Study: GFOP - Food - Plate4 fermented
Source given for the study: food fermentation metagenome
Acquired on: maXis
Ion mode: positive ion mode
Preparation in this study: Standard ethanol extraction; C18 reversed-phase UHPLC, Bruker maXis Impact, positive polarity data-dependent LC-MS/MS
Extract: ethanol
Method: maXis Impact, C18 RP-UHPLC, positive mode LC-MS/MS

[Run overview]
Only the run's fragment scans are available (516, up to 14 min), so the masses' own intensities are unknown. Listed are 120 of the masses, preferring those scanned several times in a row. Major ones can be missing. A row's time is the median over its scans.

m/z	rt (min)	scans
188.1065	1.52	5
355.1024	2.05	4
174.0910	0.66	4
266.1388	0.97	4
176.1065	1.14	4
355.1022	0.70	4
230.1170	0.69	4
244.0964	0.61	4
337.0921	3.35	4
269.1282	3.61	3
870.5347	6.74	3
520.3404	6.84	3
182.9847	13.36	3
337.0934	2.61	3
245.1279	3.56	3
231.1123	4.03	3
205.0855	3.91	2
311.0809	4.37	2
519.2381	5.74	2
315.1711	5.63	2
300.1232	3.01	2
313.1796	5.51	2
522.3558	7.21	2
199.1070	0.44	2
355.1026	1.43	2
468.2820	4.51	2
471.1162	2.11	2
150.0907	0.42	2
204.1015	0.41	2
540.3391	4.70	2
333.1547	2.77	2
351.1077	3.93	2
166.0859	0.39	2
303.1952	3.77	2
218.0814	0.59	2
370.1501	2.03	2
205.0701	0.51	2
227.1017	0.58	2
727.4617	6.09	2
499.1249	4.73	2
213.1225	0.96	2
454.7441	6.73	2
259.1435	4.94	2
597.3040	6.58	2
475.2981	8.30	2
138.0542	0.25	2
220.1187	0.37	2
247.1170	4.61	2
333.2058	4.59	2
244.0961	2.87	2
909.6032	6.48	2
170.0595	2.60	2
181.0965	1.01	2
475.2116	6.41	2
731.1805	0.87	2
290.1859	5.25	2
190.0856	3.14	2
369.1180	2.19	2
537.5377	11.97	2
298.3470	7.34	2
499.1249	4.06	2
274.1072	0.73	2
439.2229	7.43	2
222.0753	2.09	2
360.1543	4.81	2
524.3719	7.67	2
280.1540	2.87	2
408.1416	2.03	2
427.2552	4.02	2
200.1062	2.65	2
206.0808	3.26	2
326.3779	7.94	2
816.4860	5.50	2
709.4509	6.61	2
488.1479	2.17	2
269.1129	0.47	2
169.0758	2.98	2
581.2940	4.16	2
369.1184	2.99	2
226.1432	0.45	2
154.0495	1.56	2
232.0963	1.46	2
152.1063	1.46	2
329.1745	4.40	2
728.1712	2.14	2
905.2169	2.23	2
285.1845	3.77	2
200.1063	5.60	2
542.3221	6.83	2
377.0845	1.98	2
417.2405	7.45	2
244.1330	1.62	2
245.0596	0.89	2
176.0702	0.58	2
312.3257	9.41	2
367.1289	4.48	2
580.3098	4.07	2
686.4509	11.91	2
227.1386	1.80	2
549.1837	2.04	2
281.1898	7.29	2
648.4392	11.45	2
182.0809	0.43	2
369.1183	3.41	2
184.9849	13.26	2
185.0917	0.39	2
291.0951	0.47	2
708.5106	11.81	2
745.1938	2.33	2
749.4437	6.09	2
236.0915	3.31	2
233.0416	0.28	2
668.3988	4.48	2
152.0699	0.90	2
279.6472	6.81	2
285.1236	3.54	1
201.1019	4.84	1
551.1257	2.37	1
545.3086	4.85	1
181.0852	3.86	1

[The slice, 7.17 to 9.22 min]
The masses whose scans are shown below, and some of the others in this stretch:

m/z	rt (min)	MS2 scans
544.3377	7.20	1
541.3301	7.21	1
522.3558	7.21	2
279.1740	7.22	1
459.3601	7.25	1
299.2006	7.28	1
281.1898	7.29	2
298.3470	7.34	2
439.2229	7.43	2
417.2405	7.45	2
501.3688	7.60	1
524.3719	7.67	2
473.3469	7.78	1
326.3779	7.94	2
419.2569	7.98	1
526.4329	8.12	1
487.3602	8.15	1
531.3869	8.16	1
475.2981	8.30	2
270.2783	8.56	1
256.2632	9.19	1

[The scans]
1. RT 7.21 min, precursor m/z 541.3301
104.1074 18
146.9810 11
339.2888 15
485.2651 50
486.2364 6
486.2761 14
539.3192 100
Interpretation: Neutral losses: C4H8 to 485.2651. Low-mass fragments fit 104.1074 C5H14NO+. Formula: undetermined. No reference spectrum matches.

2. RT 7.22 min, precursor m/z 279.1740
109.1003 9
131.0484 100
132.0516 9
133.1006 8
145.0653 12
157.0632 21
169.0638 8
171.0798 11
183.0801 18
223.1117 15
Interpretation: Ion formula C20H23O+; adduct and structure open.
Candidates for C20H24O2 [M+H-H2O]+, with the chance of each:
- C#Cc1cc2c(cc1O)CCC1C2CCC2(C)C(O)CCC12, p=0.14
- other, p=0.86
Peaks:
- 109.1003 C8H13+ (loss of C12H10O)
- 131.0484 C9H7O+ (loss of C11H16)
- 133.1006 C10H13+ (loss of C10H10O)
- 145.0653 C10H9O+ (loss of C10H14)
- 157.0632 C11H9O+ (loss of C9H14)
- 169.0638 C12H9O+ (loss of C8H14)
- 171.0798 C12H11O+ (loss of C8H12)
- 183.0801 C13H11O+ (loss of C7H12)
- 223.1117 C16H15O+ (loss of C4H8)

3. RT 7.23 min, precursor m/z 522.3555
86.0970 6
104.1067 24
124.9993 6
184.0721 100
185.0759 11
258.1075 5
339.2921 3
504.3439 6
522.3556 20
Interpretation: lysophosphatidylcholine; LPC 18:1; C26H52NO7P; [M+H]+.
Peaks:
- 86.0970 C5H12N+
- 104.1067 C5H14NO+
- 124.9993 C2H6O4P+
- 184.0721 C5H15NO4P+
- 258.1075 C8H21NO6P+
- 504.3439 C26H51NO6P+ (loss of H2O)
- 522.3556 C26H53NO7P+ precursor

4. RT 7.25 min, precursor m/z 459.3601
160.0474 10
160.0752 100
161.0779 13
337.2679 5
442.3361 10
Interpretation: Tentative composition C28H47N2O3+.
Candidates for C28H46N2O3 [M+H]+, with the chance of each:
- CCCCCCC(O)CCCCCCCCCCC(=O)NCCc1c[nH]c2ccc(O)cc12, p=0.35
- other, p=0.65
Peaks:
- 160.0752 C10H10NO+

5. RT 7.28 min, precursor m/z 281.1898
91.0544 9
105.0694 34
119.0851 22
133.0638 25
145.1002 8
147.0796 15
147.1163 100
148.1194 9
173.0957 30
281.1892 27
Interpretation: Ion formula C20H25O+; adduct and structure open.
Peaks:
- 91.0544 C7H7+ (loss of C13H18O)
- 105.0694 C8H9+ (loss of C12H16O)
- 119.0851 C9H11+ (loss of C11H14O)
- 133.0638 C9H9O+ (loss of C11H16)
- 145.1002 C11H13+ (loss of C9H12O)
- 147.0796 C10H11O+ (loss of C10H14)
- 147.1163 C11H15+ (loss of C9H10O)
- 173.0957 C12H13O+ (loss of C8H12)
- 281.1892 C20H25O+ precursor

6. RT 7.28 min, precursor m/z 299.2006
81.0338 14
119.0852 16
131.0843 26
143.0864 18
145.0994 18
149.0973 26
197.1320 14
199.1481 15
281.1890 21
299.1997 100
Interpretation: Cafestol, CC12CCc3occc3C1CCC13CC(CCC12)C(O)(CO)C3; C20H28O3, [M+H-H2O]+. No standard was run.
Candidates for C20H28O3 [M+H-H2O]+, with the chance of each:
- Cafestol, CC12CCc3occc3C1CCC13CC(CCC12)C(O)(CO)C3, p=0.97
- other, p=0.03
Peaks:
- 81.0338 C5H5O+
- 119.0852 C9H11+ (loss of C11H16O2)
- 131.0843 C10H11+ (loss of C10H16O2)
- 145.0994 C11H13+ (loss of C9H14O2)
- 197.1320 C15H17+ (loss of C5H10O2)
- 199.1481 C15H19+ (loss of C5H8O2)
- 281.1890 C20H25O+ (loss of H2O)
- 299.1997 C20H27O2+ precursor

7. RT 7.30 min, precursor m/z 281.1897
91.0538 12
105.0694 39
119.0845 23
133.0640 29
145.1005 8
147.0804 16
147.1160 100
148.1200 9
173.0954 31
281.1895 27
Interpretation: Appears at about the same time as scan 6, and together they fit one molecule, C20H28O3, as [M+H-H2O]+ there and [M+H-2H2O]+ here. The ion is then C20H25O+.
Peaks:
- 91.0538 C7H7+ (loss of C13H18O)
- 105.0694 C8H9+ (loss of C12H16O)
- 119.0845 C9H11+ (loss of C11H14O)
- 133.0640 C9H9O+ (loss of C11H16)
- 145.1005 C11H13+ (loss of C9H12O)
- 147.0804 C10H11O+ (loss of C10H14)
- 147.1160 C11H15+ (loss of C9H10O)
- 173.0954 C12H13O+ (loss of C8H12)
- 281.1895 C20H25O+ precursor

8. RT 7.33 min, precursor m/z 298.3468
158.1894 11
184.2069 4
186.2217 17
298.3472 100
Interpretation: Ion formula C20H44N+; adduct and structure open. Likely class: Organonitrogen compounds.
Peaks:
- 158.1894 C10H24N+ (loss of C10H20)
- 186.2217 C12H28N+ (loss of C8H16)
- 298.3472 C20H44N+ precursor

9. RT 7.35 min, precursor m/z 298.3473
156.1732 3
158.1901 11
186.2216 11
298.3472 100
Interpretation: Ion formula C20H44N+; adduct and structure open. Likely class: Organonitrogen compounds.
Peaks:
- 156.1732 C10H22N+ (loss of C10H22)
- 158.1901 C10H24N+ (loss of C10H20)
- 186.2216 C12H28N+ (loss of C8H16)
- 298.3472 C20H44N+ precursor

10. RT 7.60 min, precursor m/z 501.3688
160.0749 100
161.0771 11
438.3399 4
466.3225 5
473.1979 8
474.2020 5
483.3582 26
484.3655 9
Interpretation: C30H49N2O4+; most likely C30H48N2O4 as [M+H]+. No structure assigned. Likely class: Indoles and derivatives.
Candidates for C30H48N2O4 [M+H]+, with the chance of each:
- O=C(O)CCCCCCCCCCCCCCCCCCC(=O)NCCc1c[nH]c2ccc(O)cc12 (in silico), p=0.18
- other, p=0.82
Peaks:
- 160.0749 C10H10NO+
- 483.3582 C30H47N2O3+ (loss of H2O)

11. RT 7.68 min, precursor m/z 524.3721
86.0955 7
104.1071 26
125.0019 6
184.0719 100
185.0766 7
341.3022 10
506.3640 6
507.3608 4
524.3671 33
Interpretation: Level 3: LPC 18:0 | C26H54NO7P | [M+H]+.
Peaks:
- 86.0955 C5H12N+
- 104.1071 C5H14NO+
- 184.0719 C5H15NO4P+
- 341.3022 C21H41O3+ (loss of C5H14NO4P)
- 524.3671 C26H55NO7P+ precursor

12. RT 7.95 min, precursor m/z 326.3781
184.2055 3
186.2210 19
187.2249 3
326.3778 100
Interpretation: Didecyl-dimethylammonium, CCCCCCCCCC[N+](C)(C)CCCCCCCCCC or a close isomer (C22H48N, [M]+). Likely class: Organonitrogen compounds.
Peaks:
- 184.2055 C12H26N+ (loss of C10H22)
- 186.2210 C12H28N+ (loss of C10H20)
- 326.3778 C22H48N+ precursor

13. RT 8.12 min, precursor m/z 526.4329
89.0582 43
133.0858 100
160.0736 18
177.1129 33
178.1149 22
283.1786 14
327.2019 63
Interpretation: Ion formula C27H60NO8+; adduct and structure open. Likely class: Organooxygen compounds.
Peaks:
- 327.2019 C14H31O8+ (loss of C13H29N)

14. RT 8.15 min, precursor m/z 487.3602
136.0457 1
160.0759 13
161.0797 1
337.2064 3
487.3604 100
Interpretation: Ion formula C25H52NaO7+; adduct and structure open. Another ion of the same compound would help confirm this.

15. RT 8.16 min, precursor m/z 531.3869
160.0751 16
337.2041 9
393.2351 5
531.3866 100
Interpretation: Ion formula C27H56NaO8+; adduct and structure open. Another ion of the same compound would help confirm this.

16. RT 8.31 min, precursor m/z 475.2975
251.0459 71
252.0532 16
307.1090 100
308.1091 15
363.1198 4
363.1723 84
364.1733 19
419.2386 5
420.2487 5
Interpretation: C28H44O4P+; most likely C28H43O4P as [M+H]+. No structure assigned. Likely class: Organic phosphoric acids and derivatives.
Peaks:
- 251.0459 C12H12O4P+
- 252.0532 C12H13O4P+•
- 307.1090 C16H20O4P+ (loss of C12H24)
- 363.1723 C20H28O4P+ (loss of C8H16)

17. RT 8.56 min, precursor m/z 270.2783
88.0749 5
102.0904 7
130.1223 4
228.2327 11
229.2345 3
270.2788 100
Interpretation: [M+H]+ of C17H35NO; a weak lead is N-dodecylpentanamide, CCCCCCCCCCCCNC(=O)CCCC or something close to it. Likely class: Fatty Acyls.
Candidates for C17H35NO [M+H]+, with the chance of each:
- N-dodecylpentanamide, CCCCCCCCCCCCNC(=O)CCCC, p=0.27
- N-propyltetradecanamide, CCCCCCCCCCCCCC(=O)NCCC, p=0.03
- other, p=0.70
Peaks:
- 88.0749 C4H10NO+ (loss of C13H26)
- 102.0904 C5H12NO+ (loss of C12H24)
- 130.1223 C7H16NO+ (loss of C10H20)
- 228.2327 C14H30NO+ (loss of C3H6)
- 270.2788 C17H36NO+ precursor

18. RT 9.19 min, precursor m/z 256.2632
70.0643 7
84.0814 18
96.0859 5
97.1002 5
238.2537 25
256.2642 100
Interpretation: C16H34NO+; most likely C16H33NO as [M+H]+. No structure assigned.
Candidates for C16H33NO [M+H]+, with the chance of each:
- 1-aminohexadec-3-en-2-ol, CCCCCCCCCCCCC=CC(O)CN, p=0.09
- 2-(tetradec-1-enylamino)ethanol, CCCCCCCCCCCCC=CNCCO, p=0.03
- other, p=0.88
Peaks:
- 70.0643 C4H8N+ (loss of C12H26O)
- 84.0814 C5H10N+ (loss of C11H24O)
- 97.1002 C7H13+ (loss of C9H21NO)
- 238.2537 C16H32N+ (loss of H2O)
- 256.2642 C16H34NO+ precursor

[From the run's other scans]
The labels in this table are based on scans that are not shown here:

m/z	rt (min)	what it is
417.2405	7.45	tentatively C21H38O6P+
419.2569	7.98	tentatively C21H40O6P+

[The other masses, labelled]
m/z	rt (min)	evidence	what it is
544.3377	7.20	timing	probably [M+Na]+ of the molecule that gives 522.3558 (LPC 18:1)
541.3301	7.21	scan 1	unknown
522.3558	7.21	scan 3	LPC 18:1, C26H52NO7P [M+H]+
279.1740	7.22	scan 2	C20H23O+
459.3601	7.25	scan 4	tentatively C28H47N2O3+
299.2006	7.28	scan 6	Cafestol, C20H28O3 [M+H-H2O]+
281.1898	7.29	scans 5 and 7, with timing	probably [M+H-2H2O]+ of the molecule that gives 299.2006 (Cafestol)
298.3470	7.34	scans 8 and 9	C20H44N+
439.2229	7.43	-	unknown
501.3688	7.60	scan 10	probably C30H48N2O4 [M+H]+
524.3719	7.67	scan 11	LPC 18:0, C26H54NO7P [M+H]+
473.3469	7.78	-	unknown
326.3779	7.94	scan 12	Didecyl-dimethylammonium or an isomer, C22H48N [M]+, usually a lab contaminant
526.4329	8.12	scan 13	C27H60NO8+
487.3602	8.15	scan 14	probably C25H52NaO7+
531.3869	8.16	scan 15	probably C27H56NaO8+
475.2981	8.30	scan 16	probably C28H43O4P [M+H]+
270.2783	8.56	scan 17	tentatively N-dodecylpentanamide or an isomer, C17H35NO [M+H]+
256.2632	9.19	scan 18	probably C16H33NO [M+H]+

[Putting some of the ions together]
- At 7.21 min, 2 masses probably come from one molecule, LPC 18:1 (C26H52NO7P): 522.3558 [M+H]+ and 544.3377 [M+Na]+.
- At 7.28 min, 2 masses probably come from one molecule, Cafestol (C20H28O3): 299.2006 [M+H-H2O]+ and 281.1898 [M+H-2H2O]+.